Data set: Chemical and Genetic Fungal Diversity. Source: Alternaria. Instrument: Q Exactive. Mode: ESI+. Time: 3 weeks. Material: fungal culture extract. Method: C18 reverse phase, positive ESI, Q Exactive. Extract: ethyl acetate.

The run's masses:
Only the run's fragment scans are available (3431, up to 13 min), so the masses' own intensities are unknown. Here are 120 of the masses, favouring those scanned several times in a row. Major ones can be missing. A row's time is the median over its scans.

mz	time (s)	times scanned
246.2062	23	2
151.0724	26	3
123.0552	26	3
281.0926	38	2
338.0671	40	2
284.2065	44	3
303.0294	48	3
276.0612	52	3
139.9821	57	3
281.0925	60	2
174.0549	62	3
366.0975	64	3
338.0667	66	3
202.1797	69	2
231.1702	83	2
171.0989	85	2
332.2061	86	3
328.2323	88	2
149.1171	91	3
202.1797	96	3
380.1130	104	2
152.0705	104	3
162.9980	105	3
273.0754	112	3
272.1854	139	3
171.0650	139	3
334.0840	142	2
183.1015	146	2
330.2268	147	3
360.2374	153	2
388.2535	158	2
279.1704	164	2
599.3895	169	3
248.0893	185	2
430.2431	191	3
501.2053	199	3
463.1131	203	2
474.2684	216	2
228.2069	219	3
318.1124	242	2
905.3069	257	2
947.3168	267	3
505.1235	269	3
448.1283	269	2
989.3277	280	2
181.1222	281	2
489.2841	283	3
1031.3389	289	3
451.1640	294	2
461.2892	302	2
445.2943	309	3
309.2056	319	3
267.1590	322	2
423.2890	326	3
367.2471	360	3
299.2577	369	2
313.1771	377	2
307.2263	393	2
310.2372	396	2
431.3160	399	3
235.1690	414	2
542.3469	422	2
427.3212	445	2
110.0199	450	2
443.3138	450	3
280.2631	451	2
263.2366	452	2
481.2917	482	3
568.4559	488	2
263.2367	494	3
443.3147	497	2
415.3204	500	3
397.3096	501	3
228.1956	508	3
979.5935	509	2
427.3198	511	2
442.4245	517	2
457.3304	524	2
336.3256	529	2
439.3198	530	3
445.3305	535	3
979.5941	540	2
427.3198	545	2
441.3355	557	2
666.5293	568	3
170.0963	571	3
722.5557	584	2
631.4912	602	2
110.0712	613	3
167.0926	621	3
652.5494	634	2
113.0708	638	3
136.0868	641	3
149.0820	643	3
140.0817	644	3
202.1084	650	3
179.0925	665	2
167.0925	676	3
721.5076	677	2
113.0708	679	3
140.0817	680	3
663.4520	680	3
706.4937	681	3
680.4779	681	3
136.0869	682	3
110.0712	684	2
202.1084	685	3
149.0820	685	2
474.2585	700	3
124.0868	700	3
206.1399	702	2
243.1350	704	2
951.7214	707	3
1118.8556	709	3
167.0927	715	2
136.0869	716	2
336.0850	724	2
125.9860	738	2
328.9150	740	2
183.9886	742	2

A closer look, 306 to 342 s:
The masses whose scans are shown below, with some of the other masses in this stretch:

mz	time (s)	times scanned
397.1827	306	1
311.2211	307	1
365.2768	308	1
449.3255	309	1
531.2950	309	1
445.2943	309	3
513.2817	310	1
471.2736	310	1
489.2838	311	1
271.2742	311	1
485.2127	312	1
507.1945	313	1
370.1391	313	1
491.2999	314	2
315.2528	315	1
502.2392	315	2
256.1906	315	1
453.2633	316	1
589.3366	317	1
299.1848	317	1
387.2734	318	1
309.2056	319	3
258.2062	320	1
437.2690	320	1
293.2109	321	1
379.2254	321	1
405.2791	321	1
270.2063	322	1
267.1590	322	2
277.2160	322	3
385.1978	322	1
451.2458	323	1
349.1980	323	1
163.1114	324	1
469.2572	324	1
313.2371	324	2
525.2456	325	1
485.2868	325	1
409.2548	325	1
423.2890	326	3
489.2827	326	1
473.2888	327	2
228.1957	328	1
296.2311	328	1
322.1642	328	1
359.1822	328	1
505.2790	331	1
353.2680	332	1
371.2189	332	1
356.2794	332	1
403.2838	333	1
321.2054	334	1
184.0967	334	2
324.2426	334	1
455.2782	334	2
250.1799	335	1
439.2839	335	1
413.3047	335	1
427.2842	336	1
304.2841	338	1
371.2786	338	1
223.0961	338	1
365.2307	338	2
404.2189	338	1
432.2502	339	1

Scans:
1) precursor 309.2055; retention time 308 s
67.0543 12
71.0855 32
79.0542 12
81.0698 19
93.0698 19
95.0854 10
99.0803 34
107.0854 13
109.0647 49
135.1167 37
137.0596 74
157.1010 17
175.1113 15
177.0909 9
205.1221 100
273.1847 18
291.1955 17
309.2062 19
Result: Ion formula C18H29O4+; adduct and structure open.
Peak formulas, by exact mass:
- 309.2062 C18H29O4+ precursor
- 291.1955 C18H27O3+
- 273.1847 C18H25O2+
- 205.1221 C13H17O2+
- 177.0909 C11H13O2+
- 175.1113 C12H15O+
- 157.1010 C12H13+
- 137.0596 C8H9O2+
- 135.1167 C10H15+
- 109.0647 C7H9O+
- 107.0854 C8H11+
- 99.0803 C6H11O+
- 95.0854 C7H11+
- 93.0698 C7H9+
- 81.0698 C6H9+
- 79.0542 C6H7+
- 71.0855 C5H11+
- 67.0543 C5H7+

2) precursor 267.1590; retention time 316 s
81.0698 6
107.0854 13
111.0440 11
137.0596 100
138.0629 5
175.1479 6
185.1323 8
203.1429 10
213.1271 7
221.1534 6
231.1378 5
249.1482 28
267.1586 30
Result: Ion formula C15H23O4+; adduct and structure open.
Peak formulas, by exact mass:
- 267.1586 C15H23O4+ precursor
- 249.1482 C15H21O3+
- 231.1378 C15H19O2+
- 221.1534 C14H21O2+
- 213.1271 C15H17O+
- 203.1429 C14H19O+
- 185.1323 C14H17+
- 175.1479 C13H19+
- 137.0596 C8H9O2+
- 111.0440 C6H7O2+
- 107.0854 C8H11+
- 81.0698 C6H9+

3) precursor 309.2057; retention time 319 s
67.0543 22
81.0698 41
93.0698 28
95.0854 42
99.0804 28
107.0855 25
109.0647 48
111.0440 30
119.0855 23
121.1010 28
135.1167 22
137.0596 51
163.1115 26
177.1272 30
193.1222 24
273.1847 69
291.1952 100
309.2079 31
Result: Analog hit: FA 18:2;O3 | [M+H-2H2O]+ | delta +15.9949 | +O. (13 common, 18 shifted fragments) That gives C18H29O4+. Treat the relationship as a lead only.
Peak formulas, by exact mass:
- 309.2079 C18H29O4+ precursor
- 291.1952 C18H27O3+
- 273.1847 C18H25O2+
- 177.1272 C12H17O+
- 163.1115 C11H15O+
- 137.0596 C8H9O2+
- 135.1167 C10H15+
- 119.0855 C9H11+
- 111.0440 C6H7O2+
- 109.0647 C7H9O+
- 107.0855 C8H11+
- 99.0804 C6H11O+
- 95.0854 C7H11+
- 93.0698 C7H9+
- 81.0698 C6H9+
- 67.0543 C5H7+

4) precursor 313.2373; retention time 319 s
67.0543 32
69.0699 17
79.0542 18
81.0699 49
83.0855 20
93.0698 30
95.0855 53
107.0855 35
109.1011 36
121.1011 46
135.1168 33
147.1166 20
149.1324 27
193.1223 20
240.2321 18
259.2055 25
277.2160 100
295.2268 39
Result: Ion formula C18H33O4+; adduct and structure open.
Peak formulas, by exact mass:
- 295.2268 C18H31O3+
- 277.2160 C18H29O2+
- 259.2055 C18H27O+
- 149.1324 C11H17+
- 147.1166 C11H15+
- 135.1168 C10H15+
- 109.1011 C8H13+
- 107.0855 C8H11+
- 95.0855 C7H11+
- 93.0698 C7H9+
- 83.0855 C6H11+
- 81.0699 C6H9+
- 79.0542 C6H7+
- 69.0699 C5H9+
- 67.0543 C5H7+

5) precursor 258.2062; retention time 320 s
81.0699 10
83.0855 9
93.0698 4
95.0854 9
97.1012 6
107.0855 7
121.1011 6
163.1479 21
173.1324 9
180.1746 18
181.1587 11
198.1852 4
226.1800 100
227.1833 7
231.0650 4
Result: Likely formula C14H27NO3 ([M+H]+, ion C14H28NO3+).
Candidates for C14H27NO3 [M+H]+, with the chance of each:
- COC(=O)CCCCCCCCCCCC(N)=O (in silico) (0.09)
- 14-amino-14-oxotetradecanoic acid, NC(=O)CCCCCCCCCCCCC(=O)O (in silico) (0.03)
- none of these (0.88)
Peak formulas, by exact mass:
- 226.1800 C13H24NO2+
- 198.1852 C12H24NO+
- 181.1587 C12H21O+
- 180.1746 C12H22N+
- 173.1324 C13H17+
- 163.1479 C12H19+
- 107.0855 C8H11+
- 97.1012 C7H13+
- 95.0854 C7H11+
- 93.0698 C7H9+
- 83.0855 C6H11+
- 81.0699 C6H9+

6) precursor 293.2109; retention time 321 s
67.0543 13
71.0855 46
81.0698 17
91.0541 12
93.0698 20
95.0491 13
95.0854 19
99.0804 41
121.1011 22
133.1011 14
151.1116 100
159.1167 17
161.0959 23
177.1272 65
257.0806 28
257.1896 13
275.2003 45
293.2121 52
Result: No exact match. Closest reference: FA 18:3;O ([M+H]+ 295.2268), shifted by -2.0157 (-H2). (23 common, 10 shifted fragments) Ion C18H29O3+, neutral C18H28O3. Most simply two fewer hydrogens (one more ring or double bond), position undetermined. The link is tentative.
Peak formulas, by exact mass:
- 293.2121 C18H29O3+ precursor
- 275.2003 C18H27O2+
- 177.1272 C12H17O+
- 161.0959 C11H13O+
- 159.1167 C12H15+
- 151.1116 C10H15O+
- 133.1011 C10H13+
- 99.0804 C6H11O+
- 95.0854 C7H11+
- 95.0491 C6H7O+
- 93.0698 C7H9+
- 91.0541 C7H7+
- 81.0698 C6H9+
- 71.0855 C5H11+
- 67.0543 C5H7+

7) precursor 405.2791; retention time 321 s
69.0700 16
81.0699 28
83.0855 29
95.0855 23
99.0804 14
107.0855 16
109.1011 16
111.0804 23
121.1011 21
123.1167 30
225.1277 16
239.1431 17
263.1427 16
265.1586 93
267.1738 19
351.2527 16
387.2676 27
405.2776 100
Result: Losses from the precursor: H2O to 387.2676. Ranked ion formulas (unconfirmed): C28H37O2+, score 0.84. If C28H37O2+: peaks explained: 387.2676 C28H35O+, 267.1738 C19H23O+, 265.1586 C19H21O+, 263.1427 C19H19O+, 239.1431 C17H19O+, 225.1277 C16H17O+, 111.0804 C7H11O+, 109.1011 C8H13+, 107.0855 C8H11+, 99.0804 C6H11O+, 95.0855 C7H11+, 83.0855 C6H11+, 81.0699 C6H9+, 69.0700 C5H9+. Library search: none.

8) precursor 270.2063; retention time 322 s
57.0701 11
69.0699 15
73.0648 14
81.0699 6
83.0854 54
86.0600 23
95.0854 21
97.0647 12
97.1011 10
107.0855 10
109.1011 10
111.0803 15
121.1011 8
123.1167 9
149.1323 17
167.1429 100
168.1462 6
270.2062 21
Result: Ion formula C15H28NO3+; adduct and structure open.
Peak formulas, by exact mass:
- 270.2062 C15H28NO3+ precursor
- 167.1429 C11H19O+
- 149.1323 C11H17+
- 111.0803 C7H11O+
- 109.1011 C8H13+
- 107.0855 C8H11+
- 97.1011 C7H13+
- 97.0647 C6H9O+
- 95.0854 C7H11+
- 86.0600 C4H8NO+
- 83.0854 C6H11+
- 81.0699 C6H9+
- 73.0648 C4H9O+
- 69.0699 C5H9+
- 57.0701 C4H9+

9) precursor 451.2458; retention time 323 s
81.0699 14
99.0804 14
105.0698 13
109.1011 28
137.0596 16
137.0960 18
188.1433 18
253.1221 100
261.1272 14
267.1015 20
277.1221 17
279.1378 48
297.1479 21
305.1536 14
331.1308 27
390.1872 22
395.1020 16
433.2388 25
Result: Ion formula C28H35O5+; adduct and structure open.
Peak formulas, by exact mass:
- 305.1536 C21H21O2+
- 297.1479 C19H21O3+
- 279.1378 C19H19O2+
- 277.1221 C19H17O2+
- 267.1015 C17H15O3+
- 261.1272 C19H17O+
- 253.1221 C17H17O2+
- 137.0960 C9H13O+
- 137.0596 C8H9O2+
- 109.1011 C8H13+
- 105.0698 C8H9+
- 99.0804 C6H11O+
- 81.0699 C6H9+

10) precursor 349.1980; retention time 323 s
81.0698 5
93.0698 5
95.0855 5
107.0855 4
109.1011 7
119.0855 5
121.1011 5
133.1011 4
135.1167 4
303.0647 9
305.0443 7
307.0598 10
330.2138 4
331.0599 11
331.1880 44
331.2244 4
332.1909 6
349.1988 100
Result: Likely formula C18H30O5 ([M+Na]+, ion C18H30NaO5+).
Peak formulas, by exact mass:
- 349.1988 C18H30NaO5+ precursor
- 331.1880 C18H28NaO4+
- 135.1167 C10H15+
- 133.1011 C10H13+
- 119.0855 C9H11+
- 109.1011 C8H13+
- 107.0855 C8H11+
- 95.0855 C7H11+
- 93.0698 C7H9+
- 81.0698 C6H9+

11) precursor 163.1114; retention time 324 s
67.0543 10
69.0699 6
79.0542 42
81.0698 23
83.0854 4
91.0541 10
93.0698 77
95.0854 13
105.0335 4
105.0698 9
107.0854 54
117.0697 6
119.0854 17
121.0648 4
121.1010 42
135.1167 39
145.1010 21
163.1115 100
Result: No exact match. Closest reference: 3-(2-methylpropyl)-3a,4,5,6-tetrahydro-2-benzofuran-1(3h)-one, CC(C)CC1OC(=O)C2=CCCCC21 ([M+H-H2O]+ 177.1274), shifted by -14.0157 (-CH2). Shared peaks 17, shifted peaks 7. That gives C11H15O+. The formula is firmer than the structure.
Peak formulas, by exact mass:
- 163.1115 C11H15O+ precursor
- 145.1010 C11H13+
- 135.1167 C10H15+
- 121.0648 C8H9O+
- 119.0854 C9H11+
- 117.0697 C9H9+
- 107.0854 C8H11+
- 105.0698 C8H9+
- 95.0854 C7H11+
- 93.0698 C7H9+
- 91.0541 C7H7+
- 83.0854 C6H11+
- 81.0698 C6H9+
- 79.0542 C6H7+
- 69.0699 C5H9+
- 67.0543 C5H7+

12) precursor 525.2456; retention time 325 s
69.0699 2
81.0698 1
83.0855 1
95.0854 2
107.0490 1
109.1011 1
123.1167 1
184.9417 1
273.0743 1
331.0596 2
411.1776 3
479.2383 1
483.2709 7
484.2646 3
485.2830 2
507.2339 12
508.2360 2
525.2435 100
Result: Likely formula C28H38O8 ([M+Na]+, ion C28H38NaO8+).
Peak formulas, by exact mass:
- 525.2435 C28H38NaO8+ precursor
- 507.2339 C28H36NaO7+
- 411.1776 C22H28NaO6+
- 109.1011 C8H13+
- 107.0490 C7H7O+
- 95.0854 C7H11+
- 83.0855 C6H11+
- 81.0698 C6H9+
- 69.0699 C5H9+

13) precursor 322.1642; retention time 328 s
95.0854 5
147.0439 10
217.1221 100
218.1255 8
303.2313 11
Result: Ion formula probably C17H24NO5+.
Peak formulas, by exact mass:
- 217.1221 C14H17O2+
- 147.0439 C9H7O2+
- 95.0854 C7H11+

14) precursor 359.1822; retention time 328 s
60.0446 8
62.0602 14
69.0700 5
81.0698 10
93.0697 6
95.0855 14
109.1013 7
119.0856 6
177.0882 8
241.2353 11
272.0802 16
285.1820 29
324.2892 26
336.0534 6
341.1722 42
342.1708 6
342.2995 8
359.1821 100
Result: Ion formula probably C19H28NaO5+.
Peak formulas, by exact mass:
- 359.1821 C19H28NaO5+ precursor
- 341.1722 C19H26NaO4+
- 285.1820 C17H26NaO2+
- 177.0882 C9H14NaO2+
- 119.0856 C9H11+
- 109.1013 C8H13+
- 95.0855 C7H11+
- 93.0697 C7H9+
- 81.0698 C6H9+
- 69.0700 C5H9+

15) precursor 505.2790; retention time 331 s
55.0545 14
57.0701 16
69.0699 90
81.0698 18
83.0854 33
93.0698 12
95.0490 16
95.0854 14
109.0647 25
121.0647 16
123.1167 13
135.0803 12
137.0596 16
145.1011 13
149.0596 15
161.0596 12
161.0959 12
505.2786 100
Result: Ion formula probably C28H41O8+.
Peak formulas, by exact mass:
- 505.2786 C28H41O8+ precursor
- 161.0959 C11H13O+
- 161.0596 C10H9O2+
- 149.0596 C9H9O2+
- 145.1011 C11H13+
- 137.0596 C8H9O2+
- 135.0803 C9H11O+
- 121.0647 C8H9O+
- 109.0647 C7H9O+
- 95.0854 C7H11+
- 95.0490 C6H7O+
- 93.0698 C7H9+
- 83.0854 C6H11+
- 81.0698 C6H9+
- 69.0699 C5H9+
- 57.0701 C4H9+
- 55.0545 C4H7+

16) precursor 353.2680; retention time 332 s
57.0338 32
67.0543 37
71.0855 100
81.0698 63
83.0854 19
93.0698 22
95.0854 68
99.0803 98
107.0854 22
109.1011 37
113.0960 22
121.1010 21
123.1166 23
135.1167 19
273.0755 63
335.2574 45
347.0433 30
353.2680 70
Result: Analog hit: FA 18:1;O2 | [M+H-H2O]+ | delta +56.0262 | +C3H4O. (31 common, 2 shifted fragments) Ion formula C21H37O4+. Treat the relationship as a lead only.
Peak formulas, by exact mass:
- 353.2680 C21H37O4+ precursor
- 335.2574 C21H35O3+
- 135.1167 C10H15+
- 113.0960 C7H13O+
- 109.1011 C8H13+
- 107.0854 C8H11+
- 99.0803 C6H11O+
- 95.0854 C7H11+
- 93.0698 C7H9+
- 83.0854 C6H11+
- 81.0698 C6H9+
- 71.0855 C5H11+
- 67.0543 C5H7+

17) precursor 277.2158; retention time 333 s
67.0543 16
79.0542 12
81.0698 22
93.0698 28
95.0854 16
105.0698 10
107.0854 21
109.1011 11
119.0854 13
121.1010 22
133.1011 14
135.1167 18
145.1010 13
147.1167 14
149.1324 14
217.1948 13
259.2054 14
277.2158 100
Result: Ion formula C18H29O2+; adduct and structure open.
Peak formulas, by exact mass:
- 277.2158 C18H29O2+ precursor
- 259.2054 C18H27O+
- 217.1948 C16H25+
- 149.1324 C11H17+
- 147.1167 C11H15+
- 145.1010 C11H13+
- 135.1167 C10H15+
- 133.1011 C10H13+
- 119.0854 C9H11+
- 109.1011 C8H13+
- 107.0854 C8H11+
- 105.0698 C8H9+
- 95.0854 C7H11+
- 93.0698 C7H9+
- 81.0698 C6H9+
- 79.0542 C6H7+
- 67.0543 C5H7+

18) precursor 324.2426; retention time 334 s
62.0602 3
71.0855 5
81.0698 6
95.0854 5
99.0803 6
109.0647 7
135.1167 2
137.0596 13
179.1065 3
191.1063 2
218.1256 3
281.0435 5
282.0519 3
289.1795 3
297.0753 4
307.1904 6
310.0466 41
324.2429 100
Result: Ion formula probably C21H30N3+. A better scan would help confirm this.

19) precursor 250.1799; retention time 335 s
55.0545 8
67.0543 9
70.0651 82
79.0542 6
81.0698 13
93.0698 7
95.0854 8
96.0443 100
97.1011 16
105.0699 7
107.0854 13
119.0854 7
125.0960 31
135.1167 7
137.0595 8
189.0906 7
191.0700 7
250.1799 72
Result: Likely formula C15H23NO2 ([M+H]+, ion C15H24NO2+).
Candidates for C15H23NO2 [M+H]+, with the chance of each:
- 1-(2,3-dihydro-1H-pyrrol-1-yl)-2-methyldec-8-ene-1,3-dione, CC=CCCCCC(=O)C(C)C(=O)N1C=CCC1 (0.51)
- none of these (0.49)
Peak formulas, by exact mass:
- 250.1799 C15H24NO2+ precursor
- 137.0595 C8H9O2+
- 135.1167 C10H15+
- 125.0960 C8H13O+
- 119.0854 C9H11+
- 107.0854 C8H11+
- 105.0699 C8H9+
- 97.1011 C7H13+
- 96.0443 C5H6NO+
- 95.0854 C7H11+
- 93.0698 C7H9+
- 81.0698 C6H9+
- 79.0542 C6H7+
- 70.0651 C4H8N+
- 67.0543 C5H7+
- 55.0545 C4H7+

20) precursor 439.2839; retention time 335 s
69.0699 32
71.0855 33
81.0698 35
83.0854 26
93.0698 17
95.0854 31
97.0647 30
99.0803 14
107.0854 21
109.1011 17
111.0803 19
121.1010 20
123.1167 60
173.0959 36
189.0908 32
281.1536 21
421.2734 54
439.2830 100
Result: Ion formula C28H39O4+; adduct and structure open.
Peak formulas, by exact mass:
- 439.2830 C28H39O4+ precursor
- 421.2734 C28H37O3+
- 281.1536 C19H21O2+
- 189.0908 C12H13O2+
- 173.0959 C12H13O+
- 111.0803 C7H11O+
- 109.1011 C8H13+
- 107.0854 C8H11+
- 99.0803 C6H11O+
- 97.0647 C6H9O+
- 95.0854 C7H11+
- 93.0698 C7H9+
- 83.0854 C6H11+
- 81.0698 C6H9+
- 71.0855 C5H11+
- 69.0699 C5H9+

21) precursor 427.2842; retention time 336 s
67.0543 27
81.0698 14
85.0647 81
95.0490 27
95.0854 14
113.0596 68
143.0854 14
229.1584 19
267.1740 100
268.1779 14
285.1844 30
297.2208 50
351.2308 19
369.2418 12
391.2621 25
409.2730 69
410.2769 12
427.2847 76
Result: Ion formula C27H39O4+; adduct and structure open. Class: Steroids and steroid derivatives.
Peak formulas, by exact mass:
- 427.2847 C27H39O4+ precursor
- 409.2730 C27H37O3+
- 391.2621 C27H35O2+
- 369.2418 C24H33O3+
- 351.2308 C24H31O2+
- 297.2208 C21H29O+
- 285.1844 C19H25O2+
- 267.1740 C19H23O+
- 229.1584 C16H21O+
- 143.0854 C11H11+
- 113.0596 C6H9O2+
- 95.0854 C7H11+
- 95.0490 C6H7O+
- 85.0647 C5H9O+
- 81.0698 C6H9+
- 67.0543 C5H7+

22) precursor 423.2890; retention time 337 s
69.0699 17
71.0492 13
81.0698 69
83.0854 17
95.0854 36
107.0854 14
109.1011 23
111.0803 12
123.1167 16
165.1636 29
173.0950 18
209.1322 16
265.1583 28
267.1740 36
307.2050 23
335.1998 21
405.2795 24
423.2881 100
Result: Ion formula probably C28H39O3+.
Peak formulas, by exact mass:
- 423.2881 C28H39O3+ precursor
- 405.2795 C28H37O2+
- 335.1998 C23H27O2+
- 307.2050 C22H27O+
- 267.1740 C19H23O+
- 265.1583 C19H21O+
- 209.1322 C16H17+
- 173.0950 C12H13O+
- 165.1636 C12H21+
- 111.0803 C7H11O+
- 109.1011 C8H13+
- 107.0854 C8H11+
- 95.0854 C7H11+
- 83.0854 C6H11+
- 81.0698 C6H9+
- 71.0492 C4H7O+
- 69.0699 C5H9+

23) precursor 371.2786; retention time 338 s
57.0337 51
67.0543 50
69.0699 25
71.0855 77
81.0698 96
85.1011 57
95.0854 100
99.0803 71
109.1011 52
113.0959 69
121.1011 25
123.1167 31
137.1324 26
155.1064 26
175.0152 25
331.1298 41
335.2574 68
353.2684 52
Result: Level 3: related to FA 18:1;O2, with +C3H4O (+56.0262 Da). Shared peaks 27, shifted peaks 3. Likely C21H38O5, observed as [M+H]+. The scaffold is a hypothesis.
Peak formulas, by exact mass:
- 335.2574 C21H35O3+
- 155.1064 C9H15O2+
- 137.1324 C10H17+
- 113.0959 C7H13O+
- 109.1011 C8H13+
- 99.0803 C6H11O+
- 95.0854 C7H11+
- 85.1011 C6H13+
- 81.0698 C6H9+
- 71.0855 C5H11+
- 69.0699 C5H9+
- 67.0543 C5H7+

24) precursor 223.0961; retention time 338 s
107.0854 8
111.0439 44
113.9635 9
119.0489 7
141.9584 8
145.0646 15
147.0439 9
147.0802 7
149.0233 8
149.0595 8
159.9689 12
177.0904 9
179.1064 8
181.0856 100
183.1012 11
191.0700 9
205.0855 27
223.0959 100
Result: Ion formula C12H15O4+; adduct and structure open.
Peak formulas, by exact mass:
- 223.0959 C12H15O4+ precursor
- 205.0855 C12H13O3+
- 191.0700 C11H11O3+
- 181.0856 C10H13O3+
- 179.1064 C11H15O2+
- 177.0904 C11H13O2+
- 149.0595 C9H9O2+
- 149.0233 C8H5O3+
- 147.0802 C10H11O+
- 147.0439 C9H7O2+
- 145.0646 C10H9O+
- 119.0489 C8H7O+
- 111.0439 C6H7O2+
- 107.0854 C8H11+

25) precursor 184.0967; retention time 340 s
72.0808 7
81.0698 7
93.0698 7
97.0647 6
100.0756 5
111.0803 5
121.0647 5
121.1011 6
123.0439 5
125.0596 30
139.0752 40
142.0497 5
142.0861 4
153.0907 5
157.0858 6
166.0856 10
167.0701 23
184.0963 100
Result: Ion formula C9H14NO3+; adduct and structure open.
Peak formulas, by exact mass:
- 184.0963 C9H14NO3+ precursor
- 167.0701 C9H11O3+
- 166.0856 C9H12NO2+
- 157.0858 C8H13O3+
- 142.0861 C7H12NO2+
- 142.0497 C6H8NO3+
- 139.0752 C8H11O2+
- 125.0596 C7H9O2+
- 123.0439 C7H7O2+
- 121.0647 C8H9O+
- 111.0803 C7H11O+
- 100.0756 C5H10NO+
- 97.0647 C6H9O+
- 93.0698 C7H9+
- 81.0698 C6H9+
- 72.0808 C4H10N+

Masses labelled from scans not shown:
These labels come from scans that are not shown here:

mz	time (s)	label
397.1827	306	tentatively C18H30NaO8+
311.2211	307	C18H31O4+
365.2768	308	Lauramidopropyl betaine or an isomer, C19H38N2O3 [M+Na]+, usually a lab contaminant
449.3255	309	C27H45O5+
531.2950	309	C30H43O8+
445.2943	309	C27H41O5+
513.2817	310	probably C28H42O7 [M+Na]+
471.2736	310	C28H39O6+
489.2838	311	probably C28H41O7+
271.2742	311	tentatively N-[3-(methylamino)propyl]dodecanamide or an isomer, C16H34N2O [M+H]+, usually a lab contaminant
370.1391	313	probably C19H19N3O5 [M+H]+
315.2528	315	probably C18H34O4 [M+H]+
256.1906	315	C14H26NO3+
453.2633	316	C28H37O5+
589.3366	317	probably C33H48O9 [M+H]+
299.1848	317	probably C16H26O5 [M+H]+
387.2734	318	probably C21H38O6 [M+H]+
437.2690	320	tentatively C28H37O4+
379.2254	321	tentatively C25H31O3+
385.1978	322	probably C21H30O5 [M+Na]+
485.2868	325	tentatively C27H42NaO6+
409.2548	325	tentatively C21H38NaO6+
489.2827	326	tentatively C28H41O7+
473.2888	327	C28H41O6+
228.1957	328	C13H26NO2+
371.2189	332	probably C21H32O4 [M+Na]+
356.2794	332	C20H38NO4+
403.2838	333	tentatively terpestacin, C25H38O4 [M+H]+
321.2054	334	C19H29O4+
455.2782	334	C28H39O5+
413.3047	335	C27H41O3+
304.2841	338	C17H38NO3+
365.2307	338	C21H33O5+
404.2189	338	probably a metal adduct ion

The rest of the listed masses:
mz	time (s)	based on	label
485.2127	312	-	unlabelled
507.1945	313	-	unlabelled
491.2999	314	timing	probably [M+H]+ of the molecule that gives 513.2817 (C28H42O7)
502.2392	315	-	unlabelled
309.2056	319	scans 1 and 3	C18H29O4+
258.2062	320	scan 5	probably C14H27NO3 [M+H]+
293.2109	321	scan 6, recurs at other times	probably C18H28O3 [M+H]+ (perhaps background, or a peak's tail)
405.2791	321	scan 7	unlabelled
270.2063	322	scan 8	C15H28NO3+
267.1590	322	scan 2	C15H23O4+
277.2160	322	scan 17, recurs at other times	C18H29O2+ (perhaps background, or a peak's tail)
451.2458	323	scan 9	C28H35O5+
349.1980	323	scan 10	probably C18H30O5 [M+Na]+
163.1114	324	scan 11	C11H15O+
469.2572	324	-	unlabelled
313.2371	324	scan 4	C18H33O4+
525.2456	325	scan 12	probably C28H38O8 [M+Na]+
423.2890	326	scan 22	tentatively C28H39O3+
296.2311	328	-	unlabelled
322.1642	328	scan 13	tentatively C17H24NO5+
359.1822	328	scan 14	tentatively C19H28NaO5+
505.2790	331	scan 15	tentatively C28H41O8+
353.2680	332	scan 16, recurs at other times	C21H37O4+ (perhaps background, or a peak's tail)
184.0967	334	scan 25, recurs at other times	C9H14NO3+ (perhaps background, or a peak's tail)
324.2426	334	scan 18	tentatively C21H30N3+
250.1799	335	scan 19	probably C15H23NO2 [M+H]+
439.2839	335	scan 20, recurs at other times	C28H39O4+ (perhaps background, or a peak's tail)
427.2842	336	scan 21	C27H39O4+
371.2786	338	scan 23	probably C21H38O5 [M+H]+
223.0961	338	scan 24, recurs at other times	C12H15O4+ (perhaps background, or a peak's tail)
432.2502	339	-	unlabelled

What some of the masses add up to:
- At 310 s, 2 masses probably come from one molecule, C28H42O7: 513.2817 [M+Na]+ and 491.2999 [M+H]+.